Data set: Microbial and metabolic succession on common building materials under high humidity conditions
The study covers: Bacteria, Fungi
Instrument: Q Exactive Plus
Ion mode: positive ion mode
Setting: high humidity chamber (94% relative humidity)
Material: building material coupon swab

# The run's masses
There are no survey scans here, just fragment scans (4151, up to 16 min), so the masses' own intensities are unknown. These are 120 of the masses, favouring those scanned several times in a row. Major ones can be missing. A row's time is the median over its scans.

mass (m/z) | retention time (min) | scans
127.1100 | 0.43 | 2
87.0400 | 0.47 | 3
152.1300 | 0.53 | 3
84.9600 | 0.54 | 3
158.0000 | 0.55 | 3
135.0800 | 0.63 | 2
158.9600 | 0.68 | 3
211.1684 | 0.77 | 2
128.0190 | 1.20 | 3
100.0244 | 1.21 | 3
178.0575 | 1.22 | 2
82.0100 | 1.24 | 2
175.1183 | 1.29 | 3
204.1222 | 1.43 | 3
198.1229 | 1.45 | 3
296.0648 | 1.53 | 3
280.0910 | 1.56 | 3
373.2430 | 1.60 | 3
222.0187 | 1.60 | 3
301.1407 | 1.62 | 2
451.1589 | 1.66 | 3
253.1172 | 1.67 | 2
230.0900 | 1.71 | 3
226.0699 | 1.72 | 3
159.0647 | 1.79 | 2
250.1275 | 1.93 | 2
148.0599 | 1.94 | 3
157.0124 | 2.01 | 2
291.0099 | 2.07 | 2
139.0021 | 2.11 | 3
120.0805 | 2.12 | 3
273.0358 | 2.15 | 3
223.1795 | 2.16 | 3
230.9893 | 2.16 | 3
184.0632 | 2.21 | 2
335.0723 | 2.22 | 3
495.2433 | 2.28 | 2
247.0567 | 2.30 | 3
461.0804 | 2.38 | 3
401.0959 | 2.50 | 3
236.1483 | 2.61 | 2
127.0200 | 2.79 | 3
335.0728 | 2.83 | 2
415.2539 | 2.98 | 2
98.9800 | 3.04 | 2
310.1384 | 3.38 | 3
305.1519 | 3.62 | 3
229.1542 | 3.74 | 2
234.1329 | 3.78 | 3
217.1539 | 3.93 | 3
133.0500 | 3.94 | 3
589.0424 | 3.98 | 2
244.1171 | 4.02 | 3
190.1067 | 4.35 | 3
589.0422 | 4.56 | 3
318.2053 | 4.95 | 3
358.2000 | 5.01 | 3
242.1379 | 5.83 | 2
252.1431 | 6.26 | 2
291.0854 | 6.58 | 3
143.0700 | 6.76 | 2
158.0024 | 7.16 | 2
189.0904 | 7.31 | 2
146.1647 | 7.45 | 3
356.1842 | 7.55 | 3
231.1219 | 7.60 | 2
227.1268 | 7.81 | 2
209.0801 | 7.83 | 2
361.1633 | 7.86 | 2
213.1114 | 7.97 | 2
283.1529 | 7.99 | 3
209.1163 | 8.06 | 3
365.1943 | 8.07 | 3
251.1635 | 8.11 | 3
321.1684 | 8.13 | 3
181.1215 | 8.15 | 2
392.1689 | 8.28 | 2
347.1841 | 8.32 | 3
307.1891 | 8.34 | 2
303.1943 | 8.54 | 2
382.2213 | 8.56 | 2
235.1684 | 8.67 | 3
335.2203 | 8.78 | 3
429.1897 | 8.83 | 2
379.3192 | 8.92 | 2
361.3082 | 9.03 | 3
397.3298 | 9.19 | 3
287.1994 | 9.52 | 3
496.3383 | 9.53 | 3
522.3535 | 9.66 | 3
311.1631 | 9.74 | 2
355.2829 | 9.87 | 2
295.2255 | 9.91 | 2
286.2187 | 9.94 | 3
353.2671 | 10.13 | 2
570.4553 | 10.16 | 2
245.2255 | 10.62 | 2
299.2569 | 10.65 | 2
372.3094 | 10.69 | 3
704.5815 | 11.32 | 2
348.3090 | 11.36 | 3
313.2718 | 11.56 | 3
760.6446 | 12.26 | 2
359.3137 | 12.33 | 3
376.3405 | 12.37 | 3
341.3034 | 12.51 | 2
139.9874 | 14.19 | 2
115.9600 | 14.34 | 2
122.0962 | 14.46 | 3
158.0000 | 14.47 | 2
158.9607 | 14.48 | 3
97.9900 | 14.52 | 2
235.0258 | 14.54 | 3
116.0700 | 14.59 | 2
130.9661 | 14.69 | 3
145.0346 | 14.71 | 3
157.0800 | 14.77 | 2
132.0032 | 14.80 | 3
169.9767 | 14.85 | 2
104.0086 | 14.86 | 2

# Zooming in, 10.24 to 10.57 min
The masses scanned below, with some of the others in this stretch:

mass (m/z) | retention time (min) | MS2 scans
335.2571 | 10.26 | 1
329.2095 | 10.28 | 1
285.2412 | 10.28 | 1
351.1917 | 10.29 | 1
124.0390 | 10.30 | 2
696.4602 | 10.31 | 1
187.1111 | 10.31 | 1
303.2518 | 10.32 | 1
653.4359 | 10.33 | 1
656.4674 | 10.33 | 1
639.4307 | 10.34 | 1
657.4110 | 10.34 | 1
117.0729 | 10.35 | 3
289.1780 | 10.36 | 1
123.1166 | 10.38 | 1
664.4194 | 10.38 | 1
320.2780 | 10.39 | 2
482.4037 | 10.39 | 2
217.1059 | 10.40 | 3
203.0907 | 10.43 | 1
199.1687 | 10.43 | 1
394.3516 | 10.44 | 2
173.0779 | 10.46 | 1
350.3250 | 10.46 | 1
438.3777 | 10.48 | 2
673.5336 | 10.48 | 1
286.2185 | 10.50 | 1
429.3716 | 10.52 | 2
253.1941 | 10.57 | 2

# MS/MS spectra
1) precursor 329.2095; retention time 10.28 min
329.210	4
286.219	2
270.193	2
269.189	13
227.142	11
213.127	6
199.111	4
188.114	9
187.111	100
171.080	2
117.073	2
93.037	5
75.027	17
Tentatively methyl 7-oxodehydroabietate, COC(=O)C1(C)CCCC2(C)c3ccc(C(C)C)cc3C(=O)CC12 or a related isomer (C21H28O3, [M+H]+).
Fragment ions:
187.111: C13H15O+
199.111: C14H15O+
213.127: C15H17O+
227.142: C16H19O+
269.189: C19H25O+ loss of C2H4O2
329.210: C21H29O3+ (precursor)
Ranked candidates for C21H28O3 [M+H]+:
methyl 7-oxodehydroabietate, COC(=O)C1(C)CCCC2(C)c3ccc(C(C)C)cc3C(=O)CC12 (0.41)
COC(=O)C1(C)CCCC2(C)c3cc(O)c(C(C)C)cc3C=CC12 (0.09)
C=C(C)c1cc(O)cc2c1CCC1C(C)(C(=O)OC)CCCC21C (0.07)
other (0.43)

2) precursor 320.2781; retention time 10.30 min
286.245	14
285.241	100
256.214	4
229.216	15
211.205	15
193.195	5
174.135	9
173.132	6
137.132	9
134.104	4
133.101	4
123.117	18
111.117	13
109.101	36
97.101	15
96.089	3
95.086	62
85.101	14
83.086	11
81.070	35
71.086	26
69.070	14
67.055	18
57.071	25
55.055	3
Likely formula C17H34O4 ([M+NH4]+, ion C17H38NO4+). Class: Glycerolipids.
Fragment ions:
57.071: C4H9+
67.055: C5H7+
69.070: C5H9+
71.086: C5H11+
81.070: C6H9+
83.086: C6H11+
85.101: C6H13+
95.086: C7H11+
97.101: C7H13+
109.101: C8H13+
111.117: C8H15+
123.117: C9H15+
133.101: C10H13+
137.132: C10H17+
173.132: C13H17+
193.195: C14H25+
211.205: C14H27O+
229.216: C14H29O2+ loss of C3H9NO2
285.241: C17H33O3+ loss of H2O + NH3

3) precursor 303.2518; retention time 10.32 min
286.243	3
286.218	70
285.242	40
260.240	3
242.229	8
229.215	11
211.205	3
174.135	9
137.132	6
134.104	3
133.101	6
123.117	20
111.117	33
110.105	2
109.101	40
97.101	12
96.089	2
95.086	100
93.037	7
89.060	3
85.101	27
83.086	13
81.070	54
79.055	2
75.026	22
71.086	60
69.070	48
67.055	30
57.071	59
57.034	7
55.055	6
Elutes with scan 2, and the two masses fit one molecule, C17H34O4, as [M+NH4]+ there and [M+H]+ here. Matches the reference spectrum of MG 14:0: C17H34O4, ion [M+H]+.
Fragment ions:
55.055: C4H7+
57.034: C3H5O+
57.071: C4H9+
67.055: C5H7+
69.070: C5H9+
71.086: C5H11+
79.055: C6H7+
81.070: C6H9+
83.086: C6H11+
85.101: C6H13+
95.086: C7H11+
97.101: C7H13+
109.101: C8H13+
111.117: C8H15+
123.117: C9H15+
137.132: C10H17+
211.205: C14H27O+ loss of C3H8O3
229.215: C14H29O2+ loss of C3H6O2
285.242: C17H33O3+ loss of H2O

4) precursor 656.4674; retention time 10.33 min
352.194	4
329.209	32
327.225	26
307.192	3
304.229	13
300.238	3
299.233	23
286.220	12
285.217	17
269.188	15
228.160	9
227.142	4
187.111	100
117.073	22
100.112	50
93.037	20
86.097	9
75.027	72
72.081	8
By mass alone: 100.112 C6H14N+, 86.097 C5H12N+, 72.081 C4H10N+.

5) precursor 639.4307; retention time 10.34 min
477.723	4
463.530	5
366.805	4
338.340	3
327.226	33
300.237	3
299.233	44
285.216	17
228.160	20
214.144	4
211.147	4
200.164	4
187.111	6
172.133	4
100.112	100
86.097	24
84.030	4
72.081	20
Likely formula C33H58N4O8 ([M+H]+, ion C33H59N4O8+).
Fragment ions:
72.081: C4H10N+
86.097: C5H12N+
100.112: C6H14N+
172.133: C9H18NO2+
187.111: C13H15O+
214.144: C11H20NO3+
228.160: C12H22NO3+
285.216: C15H29N2O3+
299.233: C16H31N2O3+
327.226: C17H31N2O4+

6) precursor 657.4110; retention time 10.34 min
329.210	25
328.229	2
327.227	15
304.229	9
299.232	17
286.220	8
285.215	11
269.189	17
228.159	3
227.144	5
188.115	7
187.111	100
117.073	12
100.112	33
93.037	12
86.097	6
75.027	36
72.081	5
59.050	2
Comes out with scan 1, and together they fit one molecule, C21H28O3, as [M+H]+ there and [2M+H]+ here. Going by this scan only: By mass alone: 100.112 C6H14N+, 86.097 C5H12N+.

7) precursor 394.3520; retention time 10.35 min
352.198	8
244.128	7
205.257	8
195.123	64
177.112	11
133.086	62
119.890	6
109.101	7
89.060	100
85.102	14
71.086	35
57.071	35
Likely formula C21H44O5 ([M+NH4]+, ion C21H48NO5+).
Fragment ions:
57.071: C4H9+
71.086: C5H11+
85.102: C6H13+
109.101: C8H13+
195.123: C8H19O5+

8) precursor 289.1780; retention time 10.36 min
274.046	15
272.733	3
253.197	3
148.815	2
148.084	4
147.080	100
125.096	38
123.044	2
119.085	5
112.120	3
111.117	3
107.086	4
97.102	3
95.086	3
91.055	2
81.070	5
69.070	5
Ion formula C18H25O3+; adduct and structure open.
Fragment ions:
69.070: C5H9+
81.070: C6H9+
119.085: C9H11+
125.096: C8H13O+
147.080: C10H11O+

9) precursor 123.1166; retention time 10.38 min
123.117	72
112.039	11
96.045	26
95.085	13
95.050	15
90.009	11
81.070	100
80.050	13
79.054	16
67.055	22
Ion formula C9H15+; adduct and structure open. Possibly formed in the source.
Fragment ions:
67.055: C5H7+ loss of C4H8
79.054: C6H7+ loss of C3H8
81.070: C6H9+ loss of C3H6
95.085: C7H11+ loss of C2H4
123.117: C9H15+ (precursor)

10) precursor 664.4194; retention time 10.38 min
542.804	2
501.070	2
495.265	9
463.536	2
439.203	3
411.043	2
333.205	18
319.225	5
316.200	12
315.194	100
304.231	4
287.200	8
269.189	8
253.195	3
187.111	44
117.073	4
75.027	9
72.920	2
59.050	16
Tentative composition C40H58NO7+.
Fragment ions:
59.050: C3H7O+
187.111: C13H15O+
269.189: C19H25O+
287.200: C19H27O2+
315.194: C20H27O3+
333.205: C20H29O4+

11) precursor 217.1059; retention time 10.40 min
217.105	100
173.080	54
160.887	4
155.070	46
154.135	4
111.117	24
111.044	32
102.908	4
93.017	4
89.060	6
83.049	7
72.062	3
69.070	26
Tentative formulas, best first: C10H17O5+, score 0.86. The first would be C10H16O5 as [M+H]+. Under C10H17O5+: assigned ions: 173.080 C8H13O4+, 155.070 C8H11O3+, 111.117 C8H15+, 111.044 C6H7O2+, 89.060 C4H9O2+, 83.049 C5H7O+, 69.070 C5H9+.

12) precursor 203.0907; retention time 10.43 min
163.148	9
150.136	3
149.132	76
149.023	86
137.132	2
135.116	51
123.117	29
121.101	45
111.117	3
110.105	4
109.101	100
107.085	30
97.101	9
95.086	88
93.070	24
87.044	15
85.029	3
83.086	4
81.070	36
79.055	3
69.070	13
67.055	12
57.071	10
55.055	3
Tentative composition C9H15O5+. This spectrum alone may not be enough to confirm it.
Fragment ions:
57.071: C4H9+
67.055: C5H7+
69.070: C5H9+
81.070: C6H9+
87.044: C4H7O2+
93.070: C7H9+
95.086: C7H11+
97.101: C7H13+
107.085: C8H11+ loss of CH4O5

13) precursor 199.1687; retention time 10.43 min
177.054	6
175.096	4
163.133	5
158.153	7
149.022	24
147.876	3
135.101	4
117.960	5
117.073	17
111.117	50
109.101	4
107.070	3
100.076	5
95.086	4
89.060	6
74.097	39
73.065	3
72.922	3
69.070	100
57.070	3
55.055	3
Likely formula C12H22O2 ([M+H]+, ion C12H23O2+).
Fragment ions:
69.070: C5H9+
109.101: C8H13+ loss of C4H10O2
111.117: C8H15+ loss of C4H8O2

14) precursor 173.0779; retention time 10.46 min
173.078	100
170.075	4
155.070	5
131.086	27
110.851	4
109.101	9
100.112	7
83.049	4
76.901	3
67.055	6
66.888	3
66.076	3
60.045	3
Ion formula C6H14NaO4+; adduct and structure open. Another ion of the same compound would help confirm this.

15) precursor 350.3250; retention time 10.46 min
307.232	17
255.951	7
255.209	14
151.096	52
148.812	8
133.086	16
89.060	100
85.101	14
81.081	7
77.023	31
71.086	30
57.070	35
Tentatively 2-[2-(2-tridecoxyethoxy)ethoxy]ethanol, CCCCCCCCCCCCCOCCOCCOCCO or a related isomer (C19H40O4, [M+NH4]+).
Fragment ions:
57.070: C4H9+
71.086: C5H11+
77.023: C2H5O3+
85.101: C6H13+
151.096: C6H15O4+

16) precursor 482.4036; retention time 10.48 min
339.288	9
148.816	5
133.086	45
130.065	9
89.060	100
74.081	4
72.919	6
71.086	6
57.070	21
Likely formula C25H52O7 ([M+NH4]+, ion C25H56NO7+).
Fragment ions:
57.070: C4H9+
71.086: C5H11+

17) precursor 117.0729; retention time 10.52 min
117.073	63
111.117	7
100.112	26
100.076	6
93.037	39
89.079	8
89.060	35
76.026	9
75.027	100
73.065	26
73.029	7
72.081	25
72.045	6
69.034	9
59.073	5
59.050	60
Precursor loses C3H6 to 75.027.

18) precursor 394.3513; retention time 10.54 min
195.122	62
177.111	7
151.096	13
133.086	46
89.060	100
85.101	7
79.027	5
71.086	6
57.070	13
Likely formula C21H44O5 ([M+NH4]+, ion C21H48NO5+).
Fragment ions:
57.070: C4H9+
71.086: C5H11+
85.101: C6H13+
151.096: C6H15O4+
195.122: C8H19O5+
Ranked candidates for C21H44O5 [M+NH4]+:
2-[2-[2-(2-tridecoxyethoxy)ethoxy]ethoxy]ethanol, CCCCCCCCCCCCCOCCOCCOCCOCCO (0.13)
2-[2-[2-(2-tridecan-7-yloxyethoxy)ethoxy]ethoxy]ethanol, CCCCCCC(CCCCCC)OCCOCCOCCOCCO (0.06)
CCCCCCCCCCCC(C)OCCOCCOCCOCCO (in silico) (0.04)
other (0.77)

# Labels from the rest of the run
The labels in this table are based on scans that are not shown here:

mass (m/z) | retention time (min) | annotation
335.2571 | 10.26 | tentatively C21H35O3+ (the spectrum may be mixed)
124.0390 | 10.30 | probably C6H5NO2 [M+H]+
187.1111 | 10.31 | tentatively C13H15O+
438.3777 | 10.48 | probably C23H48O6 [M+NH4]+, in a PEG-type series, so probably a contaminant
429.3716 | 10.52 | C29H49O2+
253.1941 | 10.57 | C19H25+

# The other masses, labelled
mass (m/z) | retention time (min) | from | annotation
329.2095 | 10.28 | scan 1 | tentatively methyl 7-oxodehydroabietate or an isomer, C21H28O3 [M+H]+
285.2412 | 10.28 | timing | probably [M+H-H2O]+ of the molecule that gives 303.2518 (putatively MG 14:0)
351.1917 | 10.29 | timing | probably [M+Na]+ of the molecule that gives 329.2095 (tentatively methyl 7-oxodehydroabietate or an isomer)
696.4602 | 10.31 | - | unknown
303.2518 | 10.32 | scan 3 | putatively MG 14:0, C17H34O4 [M+H]+
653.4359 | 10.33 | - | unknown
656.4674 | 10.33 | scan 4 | unknown
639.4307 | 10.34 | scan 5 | probably C33H58N4O8 [M+H]+
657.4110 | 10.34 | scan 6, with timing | probably [2M+H]+ of the molecule that gives 329.2095 (tentatively methyl 7-oxodehydroabietate or an isomer)
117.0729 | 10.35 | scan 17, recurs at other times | unknown (perhaps background, or a peak's tail)
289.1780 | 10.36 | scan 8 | C18H25O3+
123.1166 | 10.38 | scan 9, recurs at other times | C9H15+ (perhaps background, or a peak's tail)
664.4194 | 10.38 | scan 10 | tentatively C40H58NO7+
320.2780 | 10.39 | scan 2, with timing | probably [M+NH4]+ of the molecule that gives 303.2518 (putatively MG 14:0)
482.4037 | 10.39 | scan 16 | probably C25H52O7 [M+NH4]+, in a PEG-type series, so probably a contaminant
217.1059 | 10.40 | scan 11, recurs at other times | unknown (perhaps background, or a peak's tail)
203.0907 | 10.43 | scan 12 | tentatively C9H15O5+
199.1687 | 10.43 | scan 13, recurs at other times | probably C12H22O2 [M+H]+ (perhaps background, or a peak's tail)
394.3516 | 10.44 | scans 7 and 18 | probably C21H44O5 [M+NH4]+, in a PEG-type series, so probably a contaminant
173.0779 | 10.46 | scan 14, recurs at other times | probably C6H14NaO4+ (perhaps background, or a peak's tail)
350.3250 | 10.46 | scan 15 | tentatively 2-[2-(2-tridecoxyethoxy)ethoxy]ethanol or an isomer, C19H40O4 [M+NH4]+, usually a lab contaminant
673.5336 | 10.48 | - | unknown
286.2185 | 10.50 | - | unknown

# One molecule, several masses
- At 10.28 min, 3 masses probably come from one molecule, tentatively methyl 7-oxodehydroabietate or an isomer (C21H28O3): 329.2095 [M+H]+, 351.1917 [M+Na]+ and 657.4110 [2M+H]+.
- At 10.32 min, 3 masses probably come from one molecule, putatively MG 14:0 (C17H34O4): 303.2518 [M+H]+, 320.2780 [M+NH4]+ and 285.2412 [M+H-H2O]+.